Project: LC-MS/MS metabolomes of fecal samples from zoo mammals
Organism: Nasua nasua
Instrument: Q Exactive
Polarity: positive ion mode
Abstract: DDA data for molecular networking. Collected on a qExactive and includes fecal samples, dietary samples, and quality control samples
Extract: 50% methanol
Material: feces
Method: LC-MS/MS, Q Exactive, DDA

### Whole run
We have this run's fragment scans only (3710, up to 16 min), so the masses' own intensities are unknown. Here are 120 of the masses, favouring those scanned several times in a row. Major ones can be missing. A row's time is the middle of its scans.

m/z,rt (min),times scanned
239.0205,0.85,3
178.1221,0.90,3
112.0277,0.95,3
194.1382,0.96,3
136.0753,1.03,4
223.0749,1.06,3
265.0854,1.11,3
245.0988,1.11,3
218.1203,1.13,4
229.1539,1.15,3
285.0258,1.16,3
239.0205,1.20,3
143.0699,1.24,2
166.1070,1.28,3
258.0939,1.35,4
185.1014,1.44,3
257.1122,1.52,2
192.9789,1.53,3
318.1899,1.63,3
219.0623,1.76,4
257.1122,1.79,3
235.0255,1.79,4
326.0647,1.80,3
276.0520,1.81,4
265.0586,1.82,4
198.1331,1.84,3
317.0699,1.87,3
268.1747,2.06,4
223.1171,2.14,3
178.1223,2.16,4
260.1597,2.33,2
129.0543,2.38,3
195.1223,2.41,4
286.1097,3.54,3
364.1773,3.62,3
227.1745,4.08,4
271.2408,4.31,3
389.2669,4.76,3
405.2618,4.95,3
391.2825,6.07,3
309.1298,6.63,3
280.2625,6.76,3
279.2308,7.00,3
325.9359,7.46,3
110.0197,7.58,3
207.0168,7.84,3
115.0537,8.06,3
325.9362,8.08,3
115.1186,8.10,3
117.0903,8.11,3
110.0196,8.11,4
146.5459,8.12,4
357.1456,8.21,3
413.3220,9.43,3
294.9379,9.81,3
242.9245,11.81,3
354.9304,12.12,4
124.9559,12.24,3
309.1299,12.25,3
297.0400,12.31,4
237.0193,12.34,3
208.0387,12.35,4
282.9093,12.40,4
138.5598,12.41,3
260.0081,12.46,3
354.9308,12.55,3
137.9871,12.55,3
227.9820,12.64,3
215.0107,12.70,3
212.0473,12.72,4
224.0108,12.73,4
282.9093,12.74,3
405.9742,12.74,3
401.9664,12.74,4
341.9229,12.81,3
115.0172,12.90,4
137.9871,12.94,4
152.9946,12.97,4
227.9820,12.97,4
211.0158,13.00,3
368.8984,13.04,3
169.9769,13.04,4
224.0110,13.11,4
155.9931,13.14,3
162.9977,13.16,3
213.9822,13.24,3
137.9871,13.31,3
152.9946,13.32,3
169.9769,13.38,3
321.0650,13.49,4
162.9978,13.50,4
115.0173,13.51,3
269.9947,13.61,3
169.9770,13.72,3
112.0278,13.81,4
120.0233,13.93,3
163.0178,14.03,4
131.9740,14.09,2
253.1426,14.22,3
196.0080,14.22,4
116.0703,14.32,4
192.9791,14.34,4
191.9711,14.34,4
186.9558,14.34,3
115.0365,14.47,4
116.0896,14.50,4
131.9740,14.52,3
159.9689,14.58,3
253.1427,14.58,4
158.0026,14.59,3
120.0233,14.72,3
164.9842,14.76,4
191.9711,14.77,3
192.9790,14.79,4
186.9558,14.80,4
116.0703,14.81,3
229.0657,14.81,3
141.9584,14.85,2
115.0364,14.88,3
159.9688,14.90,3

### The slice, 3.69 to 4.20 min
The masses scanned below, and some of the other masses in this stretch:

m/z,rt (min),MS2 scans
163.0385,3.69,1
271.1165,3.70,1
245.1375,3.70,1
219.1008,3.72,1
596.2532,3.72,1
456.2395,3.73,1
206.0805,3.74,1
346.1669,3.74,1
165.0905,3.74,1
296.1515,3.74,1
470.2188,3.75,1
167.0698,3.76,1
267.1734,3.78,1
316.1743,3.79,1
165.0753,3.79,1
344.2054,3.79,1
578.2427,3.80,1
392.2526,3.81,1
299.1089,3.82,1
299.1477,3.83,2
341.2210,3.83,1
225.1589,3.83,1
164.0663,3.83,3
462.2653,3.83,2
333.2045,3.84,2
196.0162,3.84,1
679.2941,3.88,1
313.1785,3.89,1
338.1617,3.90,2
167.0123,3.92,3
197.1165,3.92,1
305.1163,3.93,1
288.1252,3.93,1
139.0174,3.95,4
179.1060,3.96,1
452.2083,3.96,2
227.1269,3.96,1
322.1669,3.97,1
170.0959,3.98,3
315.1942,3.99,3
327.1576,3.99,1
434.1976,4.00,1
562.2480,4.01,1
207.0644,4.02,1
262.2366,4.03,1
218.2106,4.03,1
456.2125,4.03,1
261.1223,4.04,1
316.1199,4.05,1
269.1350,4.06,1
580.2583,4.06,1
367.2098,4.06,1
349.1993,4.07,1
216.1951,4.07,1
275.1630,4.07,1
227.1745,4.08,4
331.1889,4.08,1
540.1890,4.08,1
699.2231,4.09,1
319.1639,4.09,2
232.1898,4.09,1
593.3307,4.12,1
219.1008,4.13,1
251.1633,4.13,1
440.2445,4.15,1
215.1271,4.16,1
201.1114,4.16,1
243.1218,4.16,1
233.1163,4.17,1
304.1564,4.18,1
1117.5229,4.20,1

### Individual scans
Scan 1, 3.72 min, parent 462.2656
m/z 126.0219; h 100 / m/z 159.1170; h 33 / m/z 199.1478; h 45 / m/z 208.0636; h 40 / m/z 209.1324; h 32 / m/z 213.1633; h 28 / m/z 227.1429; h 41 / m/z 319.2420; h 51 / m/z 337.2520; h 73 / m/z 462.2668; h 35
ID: Tentative composition C26H40NO4S+. (p = 0.64).
Assigned peaks: 462.2668: precursor | 337.2520: C24H33O+ | 319.2420: C24H31+ | 227.1429: C16H19O+ | 213.1633: C16H21+ | 209.1324: C16H17+ | 208.0636: C7H14NO4S+ | 199.1478: C15H19+ | 159.1170: C12H15+ | 126.0219: C2H8NO3S+

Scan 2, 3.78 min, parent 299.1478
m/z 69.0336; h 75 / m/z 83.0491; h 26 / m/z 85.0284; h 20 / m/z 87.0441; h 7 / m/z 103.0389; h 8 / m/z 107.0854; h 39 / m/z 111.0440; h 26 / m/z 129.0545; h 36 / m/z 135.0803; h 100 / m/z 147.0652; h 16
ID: Likely formula C15H22O6 ([M+H]+, ion C15H23O6+). (p = 0.98).
Assigned peaks: 147.0652: C6H11O4+ | 135.0803: C9H11O+ | 129.0545: C6H9O3+ | 111.0440: C6H7O2+ | 107.0854: C8H11+ | 103.0389: C4H7O3+ | 87.0441: C4H7O2+ | 85.0284: C4H5O2+ | 83.0491: C5H7O+ | 69.0336: C4H5O+
Chance of each structure for C15H22O6 [M+H]+: 14% Cc1ccc(C2OCC(O)C(C(O)C(O)CO)O2)cc1C | 11% Cc1ccc(C2OC(CO)C(O)C(C(O)CO)O2)cc1C | 5% Cc1ccc(C2OCC(O)C(C(O)C(O)CO)O2)c(C)c1 | 70% not listed

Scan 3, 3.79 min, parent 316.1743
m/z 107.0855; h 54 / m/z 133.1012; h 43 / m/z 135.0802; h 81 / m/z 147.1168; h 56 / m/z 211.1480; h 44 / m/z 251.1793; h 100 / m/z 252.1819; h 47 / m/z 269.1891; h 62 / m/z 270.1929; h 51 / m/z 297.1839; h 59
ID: Comes out with scan 2, and together they fit one molecule, C15H22O6, as [M+H]+ there and [M+NH4]+ here. That would make the ion C15H26NO6+.
Assigned peaks: 147.1168: C11H15+ | 135.0802: C9H11O+ | 133.1012: C10H13+ | 107.0855: C8H11+

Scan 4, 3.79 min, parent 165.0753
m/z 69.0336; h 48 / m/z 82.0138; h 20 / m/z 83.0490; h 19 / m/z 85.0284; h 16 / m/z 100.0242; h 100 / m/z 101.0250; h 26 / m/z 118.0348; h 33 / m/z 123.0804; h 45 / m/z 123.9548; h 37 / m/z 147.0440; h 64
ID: Likely formula C6H12O5 ([M+H]+, ion C6H13O5+). Some main peaks are unassigned, so the spectrum may be mixed.

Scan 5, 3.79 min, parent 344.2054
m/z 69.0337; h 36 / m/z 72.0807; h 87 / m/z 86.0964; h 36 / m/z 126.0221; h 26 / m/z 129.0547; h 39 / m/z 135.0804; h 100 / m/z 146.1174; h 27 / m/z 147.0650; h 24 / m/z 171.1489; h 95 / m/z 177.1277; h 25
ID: Tentative composition C17H30NO6+. A better scan would help confirm this. (p = 0.78).
Assigned peaks: 177.1277: C12H17O+ | 147.0650: C6H11O4+ | 135.0804: C9H11O+ | 129.0547: C6H9O3+ | 69.0337: C4H5O+

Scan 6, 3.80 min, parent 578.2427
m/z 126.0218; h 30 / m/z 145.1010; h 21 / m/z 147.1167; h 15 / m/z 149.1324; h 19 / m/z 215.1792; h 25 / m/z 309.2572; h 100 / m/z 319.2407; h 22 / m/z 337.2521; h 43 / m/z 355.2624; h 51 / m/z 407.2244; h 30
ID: Likely formula C26H43NO9S2 ([M+H]+, ion C26H44NO9S2+). (p = 0.78).
Assigned peaks: 407.2244: C23H35O4S+ | 355.2624: C24H35O2+ | 337.2521: C24H33O+ | 319.2407: C24H31+ | 309.2572: C23H33+ | 215.1792: C16H23+ | 149.1324: C11H17+ | 147.1167: C11H15+ | 145.1010: C11H13+ | 126.0218: C2H8NO3S+
Chance of each structure for C26H43NO9S2 [M+H]+: 18% CC(CCC(=O)NCCS(=O)(=O)O)C1CCC2C3CCC4CC(OS(=O)(=O)O)CCC4(C)C3CC(=O)C12C (in silico) | 82% not listed

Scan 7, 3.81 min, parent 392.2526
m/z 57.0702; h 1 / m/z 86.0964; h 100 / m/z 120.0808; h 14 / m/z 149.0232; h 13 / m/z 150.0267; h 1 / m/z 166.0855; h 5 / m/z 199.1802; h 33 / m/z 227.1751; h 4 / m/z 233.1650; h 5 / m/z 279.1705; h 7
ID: Tentatively Leu-Leu-Phe, CC(C)CC(N)C(=O)NC(CC(C)C)C(=O)NC(Cc1ccccc1)C(=O)O or a related isomer (C21H33N3O4, [M+H]+). (p = 0.52). Likely class: Polypeptides.
Assigned peaks: 279.1705: C15H23N2O3+ | 233.1650: C14H21N2O+ | 227.1751: C12H23N2O2+ | 199.1802: C11H23N2O+ | 166.0855: C9H12NO2+ | 149.0232: C8H5O3+ | 120.0808: C8H10N+ | 86.0964: C5H12N+
Chance of each structure for C21H33N3O4 [M+H]+: 21% Leu-Leu-Phe, CC(C)CC(N)C(=O)NC(CC(C)C)C(=O)NC(Cc1ccccc1)C(=O)O | 5% Ile-Leu-Phe, CCC(C)C(N)C(=O)NC(CC(C)C)C(=O)NC(Cc1ccccc1)C(=O)O | 5% Leu-Ile-Phe, CCC(C)C(NC(=O)C(N)CC(C)C)C(=O)NC(Cc1ccccc1)C(=O)O | 4% Ile-Ile-Phe, CCC(C)C(N)C(=O)NC(C(=O)NC(Cc1ccccc1)C(=O)O)C(C)CC | 65% not listed

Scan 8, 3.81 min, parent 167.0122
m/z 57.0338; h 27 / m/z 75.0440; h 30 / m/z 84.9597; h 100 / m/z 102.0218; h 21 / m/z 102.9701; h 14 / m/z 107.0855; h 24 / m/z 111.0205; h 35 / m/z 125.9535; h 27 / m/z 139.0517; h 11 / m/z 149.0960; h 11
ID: Reads as inorganic or metal-containing ion. A better scan would help confirm this. (p = 0.78)

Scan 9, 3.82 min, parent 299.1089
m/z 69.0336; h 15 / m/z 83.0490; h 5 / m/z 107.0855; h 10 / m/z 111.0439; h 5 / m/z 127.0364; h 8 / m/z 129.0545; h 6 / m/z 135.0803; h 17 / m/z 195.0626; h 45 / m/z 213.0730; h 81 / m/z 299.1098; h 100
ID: Likely 3R-[3R-(3R-Hydroxybutyryloxy)-butyryloxy)buteric acid, CC(O)CC(=O)OC(C)CC(=O)OC(C)CC(=O)O (C12H20O7, [M+Na]+). (p = 0.71).
Assigned peaks: 299.1098: precursor | 213.0730: C8H14NaO5+ | 195.0626: C8H12NaO4+ | 135.0803: C9H11O+ | 129.0545: C6H9O3+ | 127.0364: C4H8NaO3+ | 111.0439: C6H7O2+ | 107.0855: C8H11+ | 83.0490: C5H7O+ | 69.0336: C4H5O+
Chance of each structure for C12H20O7 [M+Na]+: 71% 3R-[3R-(3R-Hydroxybutyryloxy)-butyryloxy)buteric acid, CC(O)CC(=O)OC(C)CC(=O)OC(C)CC(=O)O | 29% not listed

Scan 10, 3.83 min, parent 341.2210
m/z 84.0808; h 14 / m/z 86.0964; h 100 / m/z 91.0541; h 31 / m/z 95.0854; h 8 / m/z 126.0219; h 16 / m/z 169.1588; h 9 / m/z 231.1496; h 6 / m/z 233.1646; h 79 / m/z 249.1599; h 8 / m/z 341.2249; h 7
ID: Likely formula C21H28N2O2 ([M+H]+, ion C21H29N2O2+). (p = 0.87).
Assigned peaks: 341.2249: precursor | 249.1599: C14H21N2O2+ | 233.1646: C14H21N2O+ | 231.1496: C14H19N2O+ | 169.1588: C11H21O+ | 95.0854: C7H11+ | 91.0541: C7H7+ | 86.0964: C5H12N+ | 84.0808: C5H10N+

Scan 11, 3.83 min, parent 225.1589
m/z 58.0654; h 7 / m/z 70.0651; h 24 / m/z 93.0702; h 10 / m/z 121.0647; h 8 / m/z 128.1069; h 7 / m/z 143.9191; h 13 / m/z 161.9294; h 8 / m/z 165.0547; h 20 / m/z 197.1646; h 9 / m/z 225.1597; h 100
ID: Tentative composition C12H21N2O2+. Another ion of the same compound would help confirm this.

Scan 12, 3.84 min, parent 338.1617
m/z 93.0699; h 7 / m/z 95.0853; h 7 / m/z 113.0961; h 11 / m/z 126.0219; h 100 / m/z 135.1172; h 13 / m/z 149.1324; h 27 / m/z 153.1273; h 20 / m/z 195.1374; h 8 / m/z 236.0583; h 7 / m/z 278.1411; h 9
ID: Tentative composition C14H28NO6S+. (p = 0.76).
Assigned peaks: 278.1411: C12H24NO4S+ | 236.0583: C8H14NO5S+ | 195.1374: C12H19O2+ | 153.1273: C10H17O+ | 149.1324: C11H17+ | 135.1172: C10H15+ | 126.0219: C2H8NO3S+ | 113.0961: C7H13O+ | 95.0853: C7H11+ | 93.0699: C7H9+

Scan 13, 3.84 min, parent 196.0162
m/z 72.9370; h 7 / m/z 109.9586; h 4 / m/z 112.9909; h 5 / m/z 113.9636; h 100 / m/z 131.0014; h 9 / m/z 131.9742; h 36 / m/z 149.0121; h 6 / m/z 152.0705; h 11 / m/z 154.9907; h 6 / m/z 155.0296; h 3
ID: Likely iron adduct ion: FeC6H10N3O+. (p = 0.86)

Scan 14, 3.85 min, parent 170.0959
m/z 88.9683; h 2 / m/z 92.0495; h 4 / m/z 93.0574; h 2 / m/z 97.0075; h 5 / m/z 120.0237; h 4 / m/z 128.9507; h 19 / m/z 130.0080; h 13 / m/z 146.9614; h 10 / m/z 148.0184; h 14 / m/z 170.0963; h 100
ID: Tentative composition C12H12N+.

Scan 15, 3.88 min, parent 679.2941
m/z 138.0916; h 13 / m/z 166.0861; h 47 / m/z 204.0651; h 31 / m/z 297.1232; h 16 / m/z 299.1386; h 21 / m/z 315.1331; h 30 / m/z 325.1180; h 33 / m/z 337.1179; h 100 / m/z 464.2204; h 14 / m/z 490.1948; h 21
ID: Tentatively Hv-NCC-1, COC(=O)C1C(=O)c2c([nH]c(Cc3[nH]c(C=O)c(C)c3CCO)c2C)C1c1[nH]c(CC2NC(=O)C(C(O)CO)=C2C)c(C)c1CCC(=O)O (C35H42N4O10, [M+H]+). (p = 0.56). Likely class: Tetrapyrroles and derivatives.
Assigned peaks: 490.1948: C24H30N2O9+• | 337.1179: C19H17N2O4+ | 325.1180: C18H17N2O4+ | 315.1331: C17H19N2O4+ | 299.1386: C17H19N2O3+ | 297.1232: C17H17N2O3+ | 204.0651: C11H10NO3+ | 166.0861: C9H12NO2+ | 138.0916: C8H12NO+
Chance of each structure for C35H42N4O10 [M+H]+: 56% Hv-NCC-1, COC(=O)C1C(=O)c2c([nH]c(Cc3[nH]c(C=O)c(C)c3CCO)c2C)C1c1[nH]c(CC2NC(=O)C(C(O)CO)=C2C)c(C)c1CCC(=O)O | 44% not listed

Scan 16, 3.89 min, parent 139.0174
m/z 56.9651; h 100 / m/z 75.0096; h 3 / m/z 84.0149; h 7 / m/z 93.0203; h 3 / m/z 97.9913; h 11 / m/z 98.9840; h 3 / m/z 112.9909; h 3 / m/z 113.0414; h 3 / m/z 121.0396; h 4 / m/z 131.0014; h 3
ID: Likely calcium adduct ion: CaC4H7N2O+. (p = 0.92)

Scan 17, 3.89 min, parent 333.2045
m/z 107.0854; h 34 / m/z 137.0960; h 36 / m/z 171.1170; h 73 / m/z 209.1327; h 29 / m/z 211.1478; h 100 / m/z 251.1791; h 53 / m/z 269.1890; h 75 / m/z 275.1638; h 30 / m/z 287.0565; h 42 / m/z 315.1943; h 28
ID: The ion is C20H29O4+. (p = 1.00).
Assigned peaks: 315.1943: C20H27O3+ | 275.1638: C17H23O3+ | 269.1890: C19H25O+ | 251.1791: C19H23+ | 211.1478: C16H19+ | 171.1170: C13H15+ | 137.0960: C9H13O+ | 107.0854: C8H11+

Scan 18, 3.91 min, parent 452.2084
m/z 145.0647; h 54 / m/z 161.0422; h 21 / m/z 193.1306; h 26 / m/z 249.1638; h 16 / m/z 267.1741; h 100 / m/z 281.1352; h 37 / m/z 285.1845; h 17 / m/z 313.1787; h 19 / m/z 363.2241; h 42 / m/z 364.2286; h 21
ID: Tentative composition C23H34NO6S+. A better scan would help confirm this. (p = 0.82).
Assigned peaks: 313.1787: C20H25O3+ | 285.1845: C19H25O2+ | 267.1741: C19H23O+ | 249.1638: C19H21+ | 161.0422: C10H9S+ | 145.0647: C10H9O+

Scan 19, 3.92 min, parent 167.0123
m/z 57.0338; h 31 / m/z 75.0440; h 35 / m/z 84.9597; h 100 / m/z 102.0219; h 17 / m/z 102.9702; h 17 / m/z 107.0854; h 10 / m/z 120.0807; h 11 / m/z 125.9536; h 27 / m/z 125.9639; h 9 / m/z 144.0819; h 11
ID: Reads as inorganic or metal-containing ion. A better scan would help confirm this. (p = 0.78)

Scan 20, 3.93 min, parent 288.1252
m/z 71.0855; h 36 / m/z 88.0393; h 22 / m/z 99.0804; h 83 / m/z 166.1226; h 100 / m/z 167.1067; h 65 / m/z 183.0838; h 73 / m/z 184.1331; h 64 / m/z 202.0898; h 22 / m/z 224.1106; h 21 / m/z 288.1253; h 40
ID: The ion is C13H22NO4S+. (p = 0.95). Likely class: Carboxylic acids and derivatives.
Assigned peaks: 288.1253: precursor | 224.1106: C12H18NOS+ | 202.0898: C9H16NO2S+ | 184.1331: C10H18NO2+ | 183.0838: C10H15OS+ | 167.1067: C10H15O2+ | 166.1226: C10H16NO+ | 99.0804: C6H11O+ | 88.0393: C3H6NO2+ | 71.0855: C5H11+

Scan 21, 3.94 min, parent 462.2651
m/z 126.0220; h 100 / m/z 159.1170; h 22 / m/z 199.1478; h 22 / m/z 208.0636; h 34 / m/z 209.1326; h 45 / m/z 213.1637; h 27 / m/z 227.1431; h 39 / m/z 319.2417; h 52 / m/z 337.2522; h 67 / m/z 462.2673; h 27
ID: Tentative composition C26H40NO4S+. (p = 0.64).
Assigned peaks: 462.2673: precursor | 337.2522: C24H33O+ | 319.2417: C24H31+ | 227.1431: C16H19O+ | 213.1637: C16H21+ | 209.1326: C16H17+ | 208.0636: C7H14NO4S+ | 199.1478: C15H19+ | 159.1170: C12H15+ | 126.0220: C2H8NO3S+

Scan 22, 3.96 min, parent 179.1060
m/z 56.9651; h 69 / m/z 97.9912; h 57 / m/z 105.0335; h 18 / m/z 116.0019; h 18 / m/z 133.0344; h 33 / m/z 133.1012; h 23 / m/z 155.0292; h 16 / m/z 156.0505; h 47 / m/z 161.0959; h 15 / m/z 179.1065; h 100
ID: Likely formula C11H14O2 ([M+H]+, ion C11H15O2+). Some main peaks are unassigned, so the spectrum may be mixed.

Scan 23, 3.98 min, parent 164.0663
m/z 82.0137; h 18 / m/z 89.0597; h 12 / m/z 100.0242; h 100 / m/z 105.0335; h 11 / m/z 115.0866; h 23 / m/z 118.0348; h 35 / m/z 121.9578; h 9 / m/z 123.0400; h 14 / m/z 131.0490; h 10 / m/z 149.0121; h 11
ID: By mass alone: 89.0597 C4H9O2+.

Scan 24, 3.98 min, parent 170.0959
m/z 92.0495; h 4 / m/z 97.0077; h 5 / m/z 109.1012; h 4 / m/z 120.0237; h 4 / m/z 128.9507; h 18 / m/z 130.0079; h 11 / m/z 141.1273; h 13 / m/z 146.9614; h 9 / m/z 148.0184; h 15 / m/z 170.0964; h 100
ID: Tentative composition C12H12N+.

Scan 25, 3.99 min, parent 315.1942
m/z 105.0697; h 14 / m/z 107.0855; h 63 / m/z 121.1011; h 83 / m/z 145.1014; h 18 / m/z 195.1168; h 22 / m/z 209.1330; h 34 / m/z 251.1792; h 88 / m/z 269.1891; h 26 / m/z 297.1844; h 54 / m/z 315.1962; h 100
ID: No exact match. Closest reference: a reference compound, CC1(C(=O)O)CCCC2(C)C1CCC13CC(CCC21)C1(CO)OC31 ([M+H-H2O]+ 317.2111), shifted by -2.0157 (-H2). 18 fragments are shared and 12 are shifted. Ion formula C20H27O3+. The formula is firmer than the structure.
Assigned peaks: 315.1962: precursor | 297.1844: C20H25O2+ | 269.1891: C19H25O+ | 251.1792: C19H23+ | 209.1330: C16H17+ | 195.1168: C15H15+ | 145.1014: C11H13+ | 121.1011: C9H13+ | 107.0855: C8H11+ | 105.0697: C8H9+

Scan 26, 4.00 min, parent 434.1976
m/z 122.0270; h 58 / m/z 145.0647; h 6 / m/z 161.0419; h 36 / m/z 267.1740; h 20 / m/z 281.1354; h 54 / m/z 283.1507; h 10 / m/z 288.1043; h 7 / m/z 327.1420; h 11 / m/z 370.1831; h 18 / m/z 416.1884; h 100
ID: Tentative composition C23H32NO5S+. (p = 0.54).
Assigned peaks: 416.1884: C23H30NO4S+ | 370.1831: C22H28NO2S+ | 327.1420: C20H23O2S+ | 288.1043: C16H18NO2S+ | 283.1507: C19H23S+ | 281.1354: C19H21S+ | 267.1740: C19H23O+ | 161.0419: C10H9S+ | 145.0647: C10H9O+ | 122.0270: C3H8NO2S+

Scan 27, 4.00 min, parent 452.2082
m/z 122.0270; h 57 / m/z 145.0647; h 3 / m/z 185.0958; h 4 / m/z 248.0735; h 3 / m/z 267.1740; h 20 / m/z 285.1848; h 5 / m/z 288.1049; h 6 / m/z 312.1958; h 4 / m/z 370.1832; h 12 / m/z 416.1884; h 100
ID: Likely formula C23H33NO6S ([M+H]+, ion C23H34NO6S+). (p = 0.78).
Assigned peaks: 416.1884: C23H30NO4S+ | 370.1832: C22H28NO2S+ | 288.1049: C16H18NO2S+ | 285.1848: C19H25O2+ | 267.1740: C19H23O+ | 185.0958: C13H13O+ | 122.0270: C3H8NO2S+

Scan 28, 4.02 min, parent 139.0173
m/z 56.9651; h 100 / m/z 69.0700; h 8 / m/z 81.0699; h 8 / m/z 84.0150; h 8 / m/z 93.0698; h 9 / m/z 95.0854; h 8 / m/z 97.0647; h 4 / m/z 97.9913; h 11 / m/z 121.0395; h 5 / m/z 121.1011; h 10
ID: Likely calcium adduct ion: CaC4H7N2O+. (p = 0.92)

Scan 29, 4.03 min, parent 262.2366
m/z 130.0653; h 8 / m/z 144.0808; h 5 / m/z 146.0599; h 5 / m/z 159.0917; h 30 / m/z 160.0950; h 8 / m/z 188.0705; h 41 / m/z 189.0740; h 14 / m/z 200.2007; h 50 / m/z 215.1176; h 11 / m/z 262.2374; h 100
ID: Likely 2-[2-(2-hydroxyethoxy)ethyl-octylamino]ethanol, CCCCCCCCN(CCO)CCOCCO (C14H31NO3, [M+H]+).

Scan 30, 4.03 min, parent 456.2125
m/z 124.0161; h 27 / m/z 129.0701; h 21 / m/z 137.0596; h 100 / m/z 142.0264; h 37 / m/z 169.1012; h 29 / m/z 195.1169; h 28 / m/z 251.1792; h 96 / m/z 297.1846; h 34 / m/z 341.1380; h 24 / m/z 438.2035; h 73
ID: Losses from the precursor: H2O to 438.2035. Ranked ion formulas (unconfirmed): C22H35NO7P+, score 0.88; C27H31NNaO4+, score 0.11. The first would be C22H34NO7P as [M+H]+. Under C22H35NO7P+: assigned product ions: 438.2035 C22H33NO6P+, 297.1846 C20H25O2+, 251.1792 C19H23+, 195.1169 C15H15+, 169.1012 C13H13+, 142.0264 C2H9NO4P+, 137.0596 C8H9O2+, 129.0701 C10H9+, 124.0161 C2H7NO3P+.

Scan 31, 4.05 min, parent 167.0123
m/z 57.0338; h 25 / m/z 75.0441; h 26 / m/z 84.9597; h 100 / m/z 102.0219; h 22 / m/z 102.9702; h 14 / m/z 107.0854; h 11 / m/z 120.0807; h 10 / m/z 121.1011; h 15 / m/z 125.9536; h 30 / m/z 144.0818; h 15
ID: Reads as inorganic or metal-containing ion. A better scan would help confirm this. (p = 0.78)

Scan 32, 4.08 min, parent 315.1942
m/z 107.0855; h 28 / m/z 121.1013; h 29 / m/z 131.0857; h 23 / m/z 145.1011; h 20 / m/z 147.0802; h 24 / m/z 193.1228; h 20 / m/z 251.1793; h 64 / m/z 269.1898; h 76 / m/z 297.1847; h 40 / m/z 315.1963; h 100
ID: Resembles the [M+H-H2O]+ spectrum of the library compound (C=C1CCC2C(C)(C(=O)O)CCCC2(C)C1CCC(=CCO)CO, m/z 319.2268); the precursor differs by -H4. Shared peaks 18, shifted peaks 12. That gives C20H27O3+. The link is tentative.
Assigned peaks: 315.1963: precursor | 297.1847: C20H25O2+ | 269.1898: C19H25O+ | 251.1793: C19H23+ | 193.1228: C12H17O2+ | 147.0802: C10H11O+ | 145.1011: C11H13+ | 131.0857: C10H11+ | 121.1013: C9H13+ | 107.0855: C8H11+

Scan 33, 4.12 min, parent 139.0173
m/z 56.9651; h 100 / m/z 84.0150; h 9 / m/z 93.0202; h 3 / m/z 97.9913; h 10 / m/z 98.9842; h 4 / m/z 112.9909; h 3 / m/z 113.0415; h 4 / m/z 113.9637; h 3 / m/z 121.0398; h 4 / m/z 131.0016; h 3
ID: Likely calcium adduct ion: CaC4H7N2O+. (p = 0.92)

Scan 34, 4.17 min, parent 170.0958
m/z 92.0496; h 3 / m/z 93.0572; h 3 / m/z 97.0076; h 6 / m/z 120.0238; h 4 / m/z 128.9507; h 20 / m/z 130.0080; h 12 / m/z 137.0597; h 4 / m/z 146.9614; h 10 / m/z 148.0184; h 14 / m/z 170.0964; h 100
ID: Tentative composition C12H12N+.

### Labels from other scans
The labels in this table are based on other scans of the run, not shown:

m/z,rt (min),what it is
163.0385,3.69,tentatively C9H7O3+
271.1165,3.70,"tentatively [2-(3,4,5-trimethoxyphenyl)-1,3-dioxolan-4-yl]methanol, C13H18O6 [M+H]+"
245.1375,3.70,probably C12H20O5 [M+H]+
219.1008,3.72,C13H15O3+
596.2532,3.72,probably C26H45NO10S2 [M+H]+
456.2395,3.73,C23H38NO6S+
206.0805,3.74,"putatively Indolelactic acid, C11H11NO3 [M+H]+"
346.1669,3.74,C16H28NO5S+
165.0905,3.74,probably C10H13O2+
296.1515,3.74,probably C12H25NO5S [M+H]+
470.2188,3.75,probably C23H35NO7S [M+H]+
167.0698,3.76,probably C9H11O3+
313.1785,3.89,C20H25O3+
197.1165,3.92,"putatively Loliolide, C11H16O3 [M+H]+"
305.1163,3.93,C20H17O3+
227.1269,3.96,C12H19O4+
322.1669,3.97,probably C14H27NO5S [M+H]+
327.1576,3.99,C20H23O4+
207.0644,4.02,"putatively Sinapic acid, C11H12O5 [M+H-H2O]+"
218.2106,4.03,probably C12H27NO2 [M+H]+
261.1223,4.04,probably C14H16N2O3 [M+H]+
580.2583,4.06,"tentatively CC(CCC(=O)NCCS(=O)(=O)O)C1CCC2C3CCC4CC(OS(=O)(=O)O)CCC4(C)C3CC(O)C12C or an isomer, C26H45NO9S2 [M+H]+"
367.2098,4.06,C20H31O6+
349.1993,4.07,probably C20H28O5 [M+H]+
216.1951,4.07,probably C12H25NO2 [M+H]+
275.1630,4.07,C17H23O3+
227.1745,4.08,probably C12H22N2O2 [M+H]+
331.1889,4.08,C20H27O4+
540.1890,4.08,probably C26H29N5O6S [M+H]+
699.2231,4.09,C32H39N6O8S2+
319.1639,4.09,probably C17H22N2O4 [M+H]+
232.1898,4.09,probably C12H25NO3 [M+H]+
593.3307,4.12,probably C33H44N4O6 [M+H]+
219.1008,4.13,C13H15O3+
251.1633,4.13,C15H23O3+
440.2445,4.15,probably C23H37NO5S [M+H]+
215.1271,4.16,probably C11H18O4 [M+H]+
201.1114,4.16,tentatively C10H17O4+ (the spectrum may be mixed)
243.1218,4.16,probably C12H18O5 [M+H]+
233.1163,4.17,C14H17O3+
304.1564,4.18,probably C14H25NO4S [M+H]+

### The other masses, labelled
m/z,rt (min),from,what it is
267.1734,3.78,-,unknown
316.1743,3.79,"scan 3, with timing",probably [M+NH4]+ of the molecule that gives 299.1477 (C15H22O6)
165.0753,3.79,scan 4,probably C6H12O5 [M+H]+ (the spectrum may be mixed)
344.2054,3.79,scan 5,tentatively C17H30NO6+
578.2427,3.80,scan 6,probably C26H43NO9S2 [M+H]+
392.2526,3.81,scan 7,"tentatively Leu-Leu-Phe or an isomer, C21H33N3O4 [M+H]+"
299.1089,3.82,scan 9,"likely 3R-[3R-(3R-Hydroxybutyryloxy)-butyryloxy)buteric acid, C12H20O7 [M+Na]+"
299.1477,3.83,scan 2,probably C15H22O6 [M+H]+
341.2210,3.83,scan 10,probably C21H28N2O2 [M+H]+
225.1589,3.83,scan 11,tentatively C12H21N2O2+
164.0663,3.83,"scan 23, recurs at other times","unknown (perhaps background, or a peak's tail)"
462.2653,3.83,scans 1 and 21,tentatively C26H40NO4S+
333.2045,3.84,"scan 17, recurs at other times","C20H29O4+ (perhaps background, or a peak's tail)"
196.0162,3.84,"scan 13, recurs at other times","probably an iron adduct ion (perhaps background, or a peak's tail)"
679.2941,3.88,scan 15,"tentatively Hv-NCC-1, C35H42N4O10 [M+H]+"
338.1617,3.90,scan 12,tentatively C14H28NO6S+
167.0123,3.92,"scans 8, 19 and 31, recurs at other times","probably an inorganic or metal-containing ion (perhaps background, or a peak's tail)"
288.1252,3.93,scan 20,C13H22NO4S+
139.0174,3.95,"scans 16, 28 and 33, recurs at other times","probably a calcium adduct ion (perhaps background, or a peak's tail)"
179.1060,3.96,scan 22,probably C11H14O2 [M+H]+ (the spectrum may be mixed)
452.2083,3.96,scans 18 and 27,probably C23H33NO6S [M+H]+
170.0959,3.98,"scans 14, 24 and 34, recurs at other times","tentatively C12H12N+ (perhaps background, or a peak's tail)"
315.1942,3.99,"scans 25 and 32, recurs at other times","C20H27O3+ (perhaps background, or a peak's tail)"
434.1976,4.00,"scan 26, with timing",probably [M+H-H2O]+ of the molecule that gives 452.2083 (C23H33NO6S)
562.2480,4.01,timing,probably [M+H-H2O]+ of the molecule that gives 580.2583 (C26H45NO9S2)
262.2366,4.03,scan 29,"likely 2-[2-(2-hydroxyethoxy)ethyl-octylamino]ethanol, C14H31NO3 [M+H]+, usually a lab contaminant"
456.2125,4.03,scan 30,unknown
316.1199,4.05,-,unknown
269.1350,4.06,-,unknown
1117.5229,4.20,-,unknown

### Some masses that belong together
- At 3.83 min, 2 masses probably come from one molecule, C15H22O6: 299.1477 [M+H]+ and 316.1743 [M+NH4]+.
- At 3.96 min, 2 masses probably come from one molecule, C23H33NO6S: 452.2083 [M+H]+ and 434.1976 [M+H-H2O]+.
- At 4.06 min, 2 masses probably come from one molecule, tentatively CC(CCC(=O)NCCS(=O)(=O)O)C1CCC2C3CCC4CC(OS(=O)(=O)O)CCC4(C)C3CC(O)C12C or an isomer (C26H45NO9S2): 580.2583 [M+H]+ and 562.2480 [M+H-H2O]+.